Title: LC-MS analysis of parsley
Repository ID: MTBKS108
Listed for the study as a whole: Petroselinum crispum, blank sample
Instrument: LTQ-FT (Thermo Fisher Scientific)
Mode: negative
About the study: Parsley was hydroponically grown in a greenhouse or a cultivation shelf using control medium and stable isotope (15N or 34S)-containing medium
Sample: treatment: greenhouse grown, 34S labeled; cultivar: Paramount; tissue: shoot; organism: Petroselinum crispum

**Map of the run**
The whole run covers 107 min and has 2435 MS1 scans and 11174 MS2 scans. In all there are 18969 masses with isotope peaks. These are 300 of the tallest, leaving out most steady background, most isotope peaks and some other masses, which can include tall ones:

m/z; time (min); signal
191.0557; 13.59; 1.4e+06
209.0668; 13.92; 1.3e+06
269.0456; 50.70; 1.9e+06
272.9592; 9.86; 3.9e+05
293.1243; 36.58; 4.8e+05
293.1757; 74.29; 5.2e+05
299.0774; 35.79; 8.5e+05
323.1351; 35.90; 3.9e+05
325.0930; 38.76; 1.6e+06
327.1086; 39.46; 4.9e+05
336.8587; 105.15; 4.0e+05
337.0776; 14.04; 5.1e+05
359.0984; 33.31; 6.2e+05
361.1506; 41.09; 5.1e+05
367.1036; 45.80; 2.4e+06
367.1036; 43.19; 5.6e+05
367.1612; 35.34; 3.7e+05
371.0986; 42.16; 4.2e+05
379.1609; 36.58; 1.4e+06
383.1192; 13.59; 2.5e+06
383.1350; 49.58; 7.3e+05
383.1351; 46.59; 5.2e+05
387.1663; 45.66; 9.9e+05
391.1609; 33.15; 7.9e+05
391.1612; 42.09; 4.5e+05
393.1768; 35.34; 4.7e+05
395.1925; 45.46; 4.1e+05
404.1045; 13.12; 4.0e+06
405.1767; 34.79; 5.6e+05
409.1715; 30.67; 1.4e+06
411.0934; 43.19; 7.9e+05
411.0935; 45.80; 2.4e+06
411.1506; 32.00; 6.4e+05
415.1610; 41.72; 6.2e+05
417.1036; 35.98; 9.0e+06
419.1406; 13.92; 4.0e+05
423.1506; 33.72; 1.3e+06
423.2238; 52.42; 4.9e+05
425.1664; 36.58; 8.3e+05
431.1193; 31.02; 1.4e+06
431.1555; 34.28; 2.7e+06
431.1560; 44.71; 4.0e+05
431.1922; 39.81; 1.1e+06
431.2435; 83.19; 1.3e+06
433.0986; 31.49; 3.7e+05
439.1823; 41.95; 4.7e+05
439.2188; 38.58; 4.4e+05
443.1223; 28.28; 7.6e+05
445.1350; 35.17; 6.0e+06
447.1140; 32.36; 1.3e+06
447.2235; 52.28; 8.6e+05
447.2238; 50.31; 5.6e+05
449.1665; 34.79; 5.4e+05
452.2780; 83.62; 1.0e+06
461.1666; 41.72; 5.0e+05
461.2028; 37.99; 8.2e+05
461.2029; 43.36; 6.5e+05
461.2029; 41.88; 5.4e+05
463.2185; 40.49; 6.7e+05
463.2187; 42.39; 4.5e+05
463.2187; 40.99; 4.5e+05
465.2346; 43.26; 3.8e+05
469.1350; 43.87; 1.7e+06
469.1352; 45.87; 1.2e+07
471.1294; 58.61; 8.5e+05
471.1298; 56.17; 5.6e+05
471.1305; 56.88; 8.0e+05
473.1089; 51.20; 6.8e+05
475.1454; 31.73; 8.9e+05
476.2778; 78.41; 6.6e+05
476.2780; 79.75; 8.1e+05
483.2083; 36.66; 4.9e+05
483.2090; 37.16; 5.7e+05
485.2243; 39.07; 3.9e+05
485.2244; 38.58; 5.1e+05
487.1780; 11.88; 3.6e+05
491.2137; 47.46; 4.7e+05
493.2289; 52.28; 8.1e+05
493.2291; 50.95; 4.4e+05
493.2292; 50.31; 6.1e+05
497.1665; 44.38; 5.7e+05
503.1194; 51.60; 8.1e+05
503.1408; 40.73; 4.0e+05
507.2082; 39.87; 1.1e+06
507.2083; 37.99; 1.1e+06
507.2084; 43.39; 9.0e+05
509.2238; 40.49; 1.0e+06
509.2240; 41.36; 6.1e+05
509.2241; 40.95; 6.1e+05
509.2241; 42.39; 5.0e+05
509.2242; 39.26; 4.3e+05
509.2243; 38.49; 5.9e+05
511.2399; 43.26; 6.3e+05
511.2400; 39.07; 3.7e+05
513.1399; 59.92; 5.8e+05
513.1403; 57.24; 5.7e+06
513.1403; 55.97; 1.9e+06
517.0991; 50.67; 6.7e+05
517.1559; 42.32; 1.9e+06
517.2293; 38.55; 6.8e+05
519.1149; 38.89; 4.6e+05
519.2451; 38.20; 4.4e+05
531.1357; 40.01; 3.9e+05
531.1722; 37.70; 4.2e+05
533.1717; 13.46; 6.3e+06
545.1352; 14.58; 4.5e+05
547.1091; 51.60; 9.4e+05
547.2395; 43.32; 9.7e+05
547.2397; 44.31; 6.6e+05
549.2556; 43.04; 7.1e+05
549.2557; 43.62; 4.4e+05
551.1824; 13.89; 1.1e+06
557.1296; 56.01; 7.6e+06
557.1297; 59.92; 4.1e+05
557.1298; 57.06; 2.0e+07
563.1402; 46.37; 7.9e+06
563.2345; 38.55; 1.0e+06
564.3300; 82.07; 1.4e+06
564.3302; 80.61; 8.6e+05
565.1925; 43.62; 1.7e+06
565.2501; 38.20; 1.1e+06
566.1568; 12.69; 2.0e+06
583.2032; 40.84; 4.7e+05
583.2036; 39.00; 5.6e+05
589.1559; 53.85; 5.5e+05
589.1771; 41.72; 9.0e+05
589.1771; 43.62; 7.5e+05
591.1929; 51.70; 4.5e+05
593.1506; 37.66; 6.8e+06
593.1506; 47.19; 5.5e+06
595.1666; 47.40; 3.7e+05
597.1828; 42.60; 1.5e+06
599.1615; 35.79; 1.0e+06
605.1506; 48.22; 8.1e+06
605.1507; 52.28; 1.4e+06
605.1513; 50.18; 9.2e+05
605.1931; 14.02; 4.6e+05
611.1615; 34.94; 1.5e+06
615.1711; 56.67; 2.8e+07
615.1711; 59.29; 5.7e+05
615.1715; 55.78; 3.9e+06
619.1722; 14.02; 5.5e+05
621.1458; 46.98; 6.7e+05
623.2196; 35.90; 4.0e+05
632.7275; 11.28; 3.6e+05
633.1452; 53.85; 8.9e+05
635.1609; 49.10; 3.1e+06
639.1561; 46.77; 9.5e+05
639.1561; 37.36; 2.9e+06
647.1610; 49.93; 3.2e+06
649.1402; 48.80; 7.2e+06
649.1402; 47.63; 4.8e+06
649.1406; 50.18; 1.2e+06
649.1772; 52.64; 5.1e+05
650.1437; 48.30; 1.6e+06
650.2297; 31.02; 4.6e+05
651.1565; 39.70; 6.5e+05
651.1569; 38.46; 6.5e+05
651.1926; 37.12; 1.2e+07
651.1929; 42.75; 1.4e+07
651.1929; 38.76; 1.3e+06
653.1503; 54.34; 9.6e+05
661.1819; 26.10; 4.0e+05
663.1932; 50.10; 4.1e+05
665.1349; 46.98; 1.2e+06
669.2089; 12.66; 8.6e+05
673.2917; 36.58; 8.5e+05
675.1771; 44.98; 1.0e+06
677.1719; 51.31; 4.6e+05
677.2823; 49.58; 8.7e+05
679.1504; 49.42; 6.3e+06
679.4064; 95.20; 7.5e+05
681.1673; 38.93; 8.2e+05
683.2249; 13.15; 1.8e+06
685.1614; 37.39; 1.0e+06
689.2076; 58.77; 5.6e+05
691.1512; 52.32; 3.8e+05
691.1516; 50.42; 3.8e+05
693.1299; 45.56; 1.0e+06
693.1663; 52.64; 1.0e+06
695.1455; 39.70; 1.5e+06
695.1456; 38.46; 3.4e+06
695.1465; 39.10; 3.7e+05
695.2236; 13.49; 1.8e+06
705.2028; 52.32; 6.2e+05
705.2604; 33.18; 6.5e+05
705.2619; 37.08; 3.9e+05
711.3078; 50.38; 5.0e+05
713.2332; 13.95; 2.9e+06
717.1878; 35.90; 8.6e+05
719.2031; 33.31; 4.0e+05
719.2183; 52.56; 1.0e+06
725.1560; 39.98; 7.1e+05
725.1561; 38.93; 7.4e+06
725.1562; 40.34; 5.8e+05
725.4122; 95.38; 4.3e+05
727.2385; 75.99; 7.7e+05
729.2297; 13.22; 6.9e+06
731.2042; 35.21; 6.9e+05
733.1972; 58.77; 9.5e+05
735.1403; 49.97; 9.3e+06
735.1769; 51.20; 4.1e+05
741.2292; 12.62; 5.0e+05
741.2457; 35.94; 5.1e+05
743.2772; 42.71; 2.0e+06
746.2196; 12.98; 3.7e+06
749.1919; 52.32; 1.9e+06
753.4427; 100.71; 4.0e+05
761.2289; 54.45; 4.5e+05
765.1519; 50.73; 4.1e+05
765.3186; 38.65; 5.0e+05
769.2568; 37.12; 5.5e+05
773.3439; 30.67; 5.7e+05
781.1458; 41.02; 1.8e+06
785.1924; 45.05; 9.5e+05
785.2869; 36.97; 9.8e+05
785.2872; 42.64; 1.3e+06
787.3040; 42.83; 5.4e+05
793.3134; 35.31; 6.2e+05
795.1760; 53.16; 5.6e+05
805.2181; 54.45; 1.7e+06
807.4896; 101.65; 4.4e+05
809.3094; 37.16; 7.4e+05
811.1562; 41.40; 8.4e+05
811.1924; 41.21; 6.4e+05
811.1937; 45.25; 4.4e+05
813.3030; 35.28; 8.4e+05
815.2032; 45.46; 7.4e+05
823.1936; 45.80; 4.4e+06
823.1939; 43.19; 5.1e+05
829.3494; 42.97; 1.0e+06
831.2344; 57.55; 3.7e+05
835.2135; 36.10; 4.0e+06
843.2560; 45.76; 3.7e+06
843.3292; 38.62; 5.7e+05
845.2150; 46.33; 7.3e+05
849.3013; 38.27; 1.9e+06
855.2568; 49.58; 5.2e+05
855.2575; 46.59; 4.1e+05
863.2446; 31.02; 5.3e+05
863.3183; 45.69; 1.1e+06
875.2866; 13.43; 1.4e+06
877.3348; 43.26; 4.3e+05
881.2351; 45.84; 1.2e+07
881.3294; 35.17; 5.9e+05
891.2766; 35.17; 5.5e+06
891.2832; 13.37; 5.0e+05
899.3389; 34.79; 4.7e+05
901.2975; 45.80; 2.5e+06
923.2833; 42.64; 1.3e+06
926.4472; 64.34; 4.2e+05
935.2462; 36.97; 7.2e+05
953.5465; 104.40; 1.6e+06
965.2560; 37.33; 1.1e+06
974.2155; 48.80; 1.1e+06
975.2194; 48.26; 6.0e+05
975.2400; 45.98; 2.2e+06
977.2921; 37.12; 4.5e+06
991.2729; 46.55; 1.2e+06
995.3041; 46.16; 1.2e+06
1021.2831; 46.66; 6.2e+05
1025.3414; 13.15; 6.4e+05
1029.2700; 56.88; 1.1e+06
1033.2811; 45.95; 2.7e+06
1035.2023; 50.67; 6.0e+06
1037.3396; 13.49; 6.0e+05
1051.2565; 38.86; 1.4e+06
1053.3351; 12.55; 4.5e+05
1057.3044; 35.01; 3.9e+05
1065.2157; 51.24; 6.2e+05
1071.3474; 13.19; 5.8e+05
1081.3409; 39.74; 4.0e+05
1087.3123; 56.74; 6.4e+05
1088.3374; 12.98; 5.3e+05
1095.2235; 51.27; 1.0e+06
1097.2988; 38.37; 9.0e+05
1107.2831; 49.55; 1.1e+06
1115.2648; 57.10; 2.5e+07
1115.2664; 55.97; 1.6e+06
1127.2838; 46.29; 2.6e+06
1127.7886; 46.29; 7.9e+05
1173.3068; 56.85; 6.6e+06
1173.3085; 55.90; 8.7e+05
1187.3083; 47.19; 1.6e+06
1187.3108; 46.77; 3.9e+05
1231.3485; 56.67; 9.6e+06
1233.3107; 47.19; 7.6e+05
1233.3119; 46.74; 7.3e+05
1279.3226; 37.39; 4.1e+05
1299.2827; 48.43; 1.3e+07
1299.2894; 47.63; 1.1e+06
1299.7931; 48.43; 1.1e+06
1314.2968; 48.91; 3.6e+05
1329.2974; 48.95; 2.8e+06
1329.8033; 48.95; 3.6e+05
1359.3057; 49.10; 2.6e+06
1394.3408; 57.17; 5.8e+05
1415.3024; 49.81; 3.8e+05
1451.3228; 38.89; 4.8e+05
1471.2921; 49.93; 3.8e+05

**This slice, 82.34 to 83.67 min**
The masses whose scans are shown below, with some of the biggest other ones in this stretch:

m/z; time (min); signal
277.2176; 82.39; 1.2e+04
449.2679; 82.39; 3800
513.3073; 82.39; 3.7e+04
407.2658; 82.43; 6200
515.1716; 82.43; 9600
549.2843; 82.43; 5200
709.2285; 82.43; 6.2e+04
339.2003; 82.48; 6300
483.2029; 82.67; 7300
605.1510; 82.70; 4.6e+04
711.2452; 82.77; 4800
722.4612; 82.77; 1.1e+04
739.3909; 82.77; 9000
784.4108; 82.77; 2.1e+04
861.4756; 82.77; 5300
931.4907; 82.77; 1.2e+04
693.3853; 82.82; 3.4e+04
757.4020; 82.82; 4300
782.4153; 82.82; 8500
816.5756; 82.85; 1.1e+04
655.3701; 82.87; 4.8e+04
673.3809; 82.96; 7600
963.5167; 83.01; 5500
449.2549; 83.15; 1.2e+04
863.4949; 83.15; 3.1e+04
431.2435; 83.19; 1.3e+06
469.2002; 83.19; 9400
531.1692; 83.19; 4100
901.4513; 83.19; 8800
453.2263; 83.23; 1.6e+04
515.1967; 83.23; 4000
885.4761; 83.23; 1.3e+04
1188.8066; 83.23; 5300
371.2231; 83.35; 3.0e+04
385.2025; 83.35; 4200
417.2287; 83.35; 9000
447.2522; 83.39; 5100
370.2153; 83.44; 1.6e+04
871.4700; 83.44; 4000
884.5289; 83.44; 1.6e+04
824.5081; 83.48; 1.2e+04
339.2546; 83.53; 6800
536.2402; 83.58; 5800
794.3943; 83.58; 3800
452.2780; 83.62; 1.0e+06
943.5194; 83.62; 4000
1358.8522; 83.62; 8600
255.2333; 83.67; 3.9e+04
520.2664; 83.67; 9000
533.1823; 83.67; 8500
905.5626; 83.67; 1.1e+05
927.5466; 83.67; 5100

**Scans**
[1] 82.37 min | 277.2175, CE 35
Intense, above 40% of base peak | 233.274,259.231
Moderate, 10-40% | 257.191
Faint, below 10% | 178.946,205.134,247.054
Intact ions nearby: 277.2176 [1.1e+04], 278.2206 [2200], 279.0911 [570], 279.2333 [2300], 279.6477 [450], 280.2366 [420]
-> Ion formula probably C18H29O2-. Some main peaks are unassigned, so the spectrum may be mixed.

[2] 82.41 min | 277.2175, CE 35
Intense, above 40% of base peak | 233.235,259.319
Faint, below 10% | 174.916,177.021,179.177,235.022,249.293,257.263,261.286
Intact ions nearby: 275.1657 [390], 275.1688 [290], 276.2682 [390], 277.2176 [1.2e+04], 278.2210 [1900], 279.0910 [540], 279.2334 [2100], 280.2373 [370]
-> Ion formula probably C18H29O2-. A better scan would help confirm this. Some main peaks are unassigned, so the spectrum may be mixed.

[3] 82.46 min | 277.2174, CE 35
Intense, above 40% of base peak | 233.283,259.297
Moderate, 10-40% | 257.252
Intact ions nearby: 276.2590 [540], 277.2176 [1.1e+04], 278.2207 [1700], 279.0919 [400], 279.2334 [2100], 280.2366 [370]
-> Ion formula probably C18H29O2-. A better scan would help confirm this. Some main peaks are unassigned, so the spectrum may be mixed.

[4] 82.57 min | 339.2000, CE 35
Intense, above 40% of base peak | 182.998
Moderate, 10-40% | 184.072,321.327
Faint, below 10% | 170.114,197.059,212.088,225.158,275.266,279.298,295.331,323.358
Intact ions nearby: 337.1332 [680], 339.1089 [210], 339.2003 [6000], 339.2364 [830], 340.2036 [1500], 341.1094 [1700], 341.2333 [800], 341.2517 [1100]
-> Ion formula probably C19H31O3S-. A better scan would help confirm this. Some main peaks are unassigned, so the spectrum may be mixed.

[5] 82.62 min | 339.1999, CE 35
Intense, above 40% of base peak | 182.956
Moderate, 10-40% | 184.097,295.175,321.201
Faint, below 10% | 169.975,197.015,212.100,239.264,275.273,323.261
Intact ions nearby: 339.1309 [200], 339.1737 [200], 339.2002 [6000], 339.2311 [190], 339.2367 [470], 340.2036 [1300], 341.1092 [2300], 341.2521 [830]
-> Ion formula probably C19H31O3S-. A better scan would help confirm this. Some main peaks are unassigned, so the spectrum may be mixed.

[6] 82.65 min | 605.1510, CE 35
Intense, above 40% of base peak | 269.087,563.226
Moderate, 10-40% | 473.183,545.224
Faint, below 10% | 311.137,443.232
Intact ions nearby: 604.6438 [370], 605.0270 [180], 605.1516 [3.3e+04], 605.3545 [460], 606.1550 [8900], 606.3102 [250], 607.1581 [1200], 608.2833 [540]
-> Composition C28H29O15-; not identified further. A better scan would help confirm this.

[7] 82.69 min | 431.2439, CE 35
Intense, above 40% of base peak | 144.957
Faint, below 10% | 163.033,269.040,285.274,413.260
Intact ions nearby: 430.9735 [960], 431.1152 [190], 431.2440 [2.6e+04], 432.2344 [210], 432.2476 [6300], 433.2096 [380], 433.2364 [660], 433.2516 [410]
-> Composition C25H35O6-; not identified further. A better scan would help confirm this. Some main peaks are unassigned, so the spectrum may be mixed.

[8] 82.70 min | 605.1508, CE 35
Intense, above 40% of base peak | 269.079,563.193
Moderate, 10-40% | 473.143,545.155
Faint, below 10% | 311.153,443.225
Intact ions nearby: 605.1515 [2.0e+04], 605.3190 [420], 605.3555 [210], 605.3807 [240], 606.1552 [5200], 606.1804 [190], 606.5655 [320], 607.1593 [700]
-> Ion formula probably C28H29O15-. A better scan would help confirm this. Some main peaks are unassigned, so the spectrum may be mixed.

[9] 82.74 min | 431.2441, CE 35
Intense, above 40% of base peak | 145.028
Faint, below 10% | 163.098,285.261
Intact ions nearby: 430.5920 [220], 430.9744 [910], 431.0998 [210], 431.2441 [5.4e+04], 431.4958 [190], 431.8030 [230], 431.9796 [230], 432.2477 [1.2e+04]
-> Ion formula probably C25H35O6-.

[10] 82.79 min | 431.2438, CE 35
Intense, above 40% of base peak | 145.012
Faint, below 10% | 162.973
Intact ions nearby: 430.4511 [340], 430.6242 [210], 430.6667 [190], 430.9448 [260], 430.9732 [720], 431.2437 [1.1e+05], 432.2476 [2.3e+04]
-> Ion formula probably C25H35O6-. A better scan would help confirm this. Some main peaks are unassigned, so the spectrum may be mixed.

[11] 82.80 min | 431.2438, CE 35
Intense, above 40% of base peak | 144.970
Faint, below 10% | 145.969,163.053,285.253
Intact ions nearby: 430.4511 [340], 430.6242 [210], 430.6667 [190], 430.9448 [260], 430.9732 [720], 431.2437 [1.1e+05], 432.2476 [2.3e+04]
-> Ion formula probably C25H35O6-. A better scan would help confirm this. Some main peaks are unassigned, so the spectrum may be mixed.

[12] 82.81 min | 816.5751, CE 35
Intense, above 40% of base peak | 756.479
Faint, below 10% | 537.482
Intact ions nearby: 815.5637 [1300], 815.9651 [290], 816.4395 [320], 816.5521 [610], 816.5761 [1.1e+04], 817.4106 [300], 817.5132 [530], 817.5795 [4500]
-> Composition C44H83NO10P-; not identified further. Some main peaks are unassigned, so the spectrum may be mixed.

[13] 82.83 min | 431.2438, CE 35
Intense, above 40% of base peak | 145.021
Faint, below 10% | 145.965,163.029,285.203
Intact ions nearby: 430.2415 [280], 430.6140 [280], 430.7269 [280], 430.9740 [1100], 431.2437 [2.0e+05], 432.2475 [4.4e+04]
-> Ion formula probably C25H35O6-. A better scan would help confirm this. Some main peaks are unassigned, so the spectrum may be mixed.

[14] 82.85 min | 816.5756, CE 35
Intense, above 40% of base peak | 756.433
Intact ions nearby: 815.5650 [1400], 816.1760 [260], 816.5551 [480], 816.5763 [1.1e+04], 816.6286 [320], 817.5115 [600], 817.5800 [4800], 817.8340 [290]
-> Ion formula probably C44H83NO10P-. Some main peaks are unassigned, so the spectrum may be mixed.

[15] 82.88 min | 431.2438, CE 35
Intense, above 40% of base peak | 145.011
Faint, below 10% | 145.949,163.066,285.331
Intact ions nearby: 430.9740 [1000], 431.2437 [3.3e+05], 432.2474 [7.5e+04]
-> Composition C25H35O6-; not identified further. A better scan would help confirm this. Some main peaks are unassigned, so the spectrum may be mixed.

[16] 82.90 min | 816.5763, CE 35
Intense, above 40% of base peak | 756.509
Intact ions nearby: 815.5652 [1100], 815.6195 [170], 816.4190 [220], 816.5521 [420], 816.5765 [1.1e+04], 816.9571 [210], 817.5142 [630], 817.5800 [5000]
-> Ion formula probably C44H83NO10P-. Some main peaks are unassigned, so the spectrum may be mixed.

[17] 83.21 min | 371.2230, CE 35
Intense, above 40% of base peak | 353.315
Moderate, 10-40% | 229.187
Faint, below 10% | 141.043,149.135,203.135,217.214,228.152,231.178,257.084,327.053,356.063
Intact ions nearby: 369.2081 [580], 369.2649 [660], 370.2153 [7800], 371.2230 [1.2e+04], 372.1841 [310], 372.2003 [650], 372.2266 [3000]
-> Ion formula probably C23H31O4-. A better scan would help confirm this. Some main peaks are unassigned, so the spectrum may be mixed.

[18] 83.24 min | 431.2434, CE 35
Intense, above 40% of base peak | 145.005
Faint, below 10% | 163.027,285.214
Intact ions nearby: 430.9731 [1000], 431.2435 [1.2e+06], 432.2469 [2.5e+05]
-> Ion formula probably C25H35O6-. Another ion of the same compound would help confirm this. Some main peaks are unassigned, so the spectrum may be mixed.

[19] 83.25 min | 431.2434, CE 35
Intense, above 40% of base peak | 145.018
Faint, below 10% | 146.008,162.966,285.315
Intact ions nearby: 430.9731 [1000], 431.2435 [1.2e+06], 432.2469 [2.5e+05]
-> Ion formula probably C25H35O6-. Another ion of the same compound would help confirm this. Some main peaks are unassigned, so the spectrum may be mixed.

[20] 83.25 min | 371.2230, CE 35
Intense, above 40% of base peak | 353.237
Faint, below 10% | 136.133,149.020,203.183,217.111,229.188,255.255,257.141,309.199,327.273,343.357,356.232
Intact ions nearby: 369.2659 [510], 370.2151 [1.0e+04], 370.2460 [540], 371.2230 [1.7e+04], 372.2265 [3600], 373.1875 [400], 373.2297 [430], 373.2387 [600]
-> Ion formula probably C23H31O4-. A better scan would help confirm this. Some main peaks are unassigned, so the spectrum may be mixed.

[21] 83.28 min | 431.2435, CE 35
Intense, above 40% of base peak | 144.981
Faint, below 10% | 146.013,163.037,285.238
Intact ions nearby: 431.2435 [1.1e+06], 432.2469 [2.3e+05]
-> Ion formula probably C25H35O6-. Another ion of the same compound would help confirm this. Some main peaks are unassigned, so the spectrum may be mixed.

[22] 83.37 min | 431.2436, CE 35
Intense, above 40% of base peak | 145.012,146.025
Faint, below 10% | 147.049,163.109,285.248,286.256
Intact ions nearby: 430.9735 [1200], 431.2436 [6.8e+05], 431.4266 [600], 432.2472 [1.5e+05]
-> Ion formula probably C25H35O6-. Another ion of the same compound would help confirm this. Some main peaks are unassigned, so the spectrum may be mixed.

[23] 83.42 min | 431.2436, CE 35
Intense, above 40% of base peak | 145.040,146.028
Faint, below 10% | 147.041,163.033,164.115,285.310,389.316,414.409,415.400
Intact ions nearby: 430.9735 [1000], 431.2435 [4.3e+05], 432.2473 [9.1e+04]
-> Ion formula probably C25H35O6-. Another ion of the same compound would help confirm this. Some main peaks are unassigned, so the spectrum may be mixed.

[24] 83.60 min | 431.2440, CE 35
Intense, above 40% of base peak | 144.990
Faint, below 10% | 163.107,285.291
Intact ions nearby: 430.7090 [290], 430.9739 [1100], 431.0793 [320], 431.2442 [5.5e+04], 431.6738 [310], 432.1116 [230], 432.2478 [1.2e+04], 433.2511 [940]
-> Composition C25H35O6-; not identified further. A better scan would help confirm this. Some main peaks are unassigned, so the spectrum may be mixed.

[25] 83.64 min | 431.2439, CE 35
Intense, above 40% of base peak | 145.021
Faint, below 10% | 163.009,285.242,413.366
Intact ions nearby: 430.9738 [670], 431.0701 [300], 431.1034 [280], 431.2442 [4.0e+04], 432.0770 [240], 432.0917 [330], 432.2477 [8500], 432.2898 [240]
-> Composition C25H35O6-; not identified further. A better scan would help confirm this. Some main peaks are unassigned, so the spectrum may be mixed.

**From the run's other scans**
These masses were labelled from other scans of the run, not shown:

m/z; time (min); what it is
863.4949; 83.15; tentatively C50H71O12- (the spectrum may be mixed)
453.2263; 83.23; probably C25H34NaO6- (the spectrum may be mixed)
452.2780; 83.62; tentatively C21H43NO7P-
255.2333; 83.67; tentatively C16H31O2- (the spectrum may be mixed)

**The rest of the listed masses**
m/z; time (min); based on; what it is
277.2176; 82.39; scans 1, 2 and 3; tentatively C18H29O2- (the spectrum may be mixed)
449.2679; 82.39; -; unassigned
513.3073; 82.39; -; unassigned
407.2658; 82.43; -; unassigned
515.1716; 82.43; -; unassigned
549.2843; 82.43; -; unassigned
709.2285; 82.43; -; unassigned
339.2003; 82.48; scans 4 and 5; tentatively C19H31O3S- (the spectrum may be mixed)
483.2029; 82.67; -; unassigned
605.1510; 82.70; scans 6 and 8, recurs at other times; probably C28H29O15- (perhaps background, or a peak's tail)
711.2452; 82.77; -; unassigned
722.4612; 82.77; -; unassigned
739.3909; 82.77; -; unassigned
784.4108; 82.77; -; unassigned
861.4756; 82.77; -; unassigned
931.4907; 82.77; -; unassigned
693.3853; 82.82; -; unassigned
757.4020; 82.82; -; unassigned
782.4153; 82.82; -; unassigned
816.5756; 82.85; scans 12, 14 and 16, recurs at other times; probably C44H83NO10P- (the spectrum may be mixed) (perhaps background, or a peak's tail)
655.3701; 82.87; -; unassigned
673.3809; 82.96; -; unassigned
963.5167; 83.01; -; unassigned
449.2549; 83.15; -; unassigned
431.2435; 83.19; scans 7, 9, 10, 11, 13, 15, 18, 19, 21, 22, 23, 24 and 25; probably C25H35O6- (the spectrum may be mixed)
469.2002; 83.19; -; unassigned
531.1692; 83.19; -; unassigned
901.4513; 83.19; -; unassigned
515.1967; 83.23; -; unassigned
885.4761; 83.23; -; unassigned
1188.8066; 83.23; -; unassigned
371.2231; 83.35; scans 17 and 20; tentatively C23H31O4- (the spectrum may be mixed)
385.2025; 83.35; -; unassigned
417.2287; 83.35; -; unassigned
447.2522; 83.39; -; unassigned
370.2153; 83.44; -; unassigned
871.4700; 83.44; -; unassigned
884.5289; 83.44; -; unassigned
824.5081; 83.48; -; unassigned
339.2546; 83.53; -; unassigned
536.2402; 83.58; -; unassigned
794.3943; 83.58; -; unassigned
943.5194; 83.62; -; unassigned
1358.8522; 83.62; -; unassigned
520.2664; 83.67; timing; probably [M-H+HCOONa]- of the molecule that gives 452.2780 (tentatively C21H44NO7P)
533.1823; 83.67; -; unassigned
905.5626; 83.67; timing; probably [2M-H]- of the molecule that gives 452.2780 (tentatively C21H44NO7P)
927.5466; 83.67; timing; probably [2M+Na-2H]- of the molecule that gives 452.2780 (tentatively C21H44NO7P)

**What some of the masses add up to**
- At 83.62 min, 4 masses probably come from one molecule, C21H44NO7P: 452.2780 [M-H]-, 520.2664 [M-H+HCOONa]-, 905.5626 [2M-H]- and 927.5466 [2M+Na-2H]-.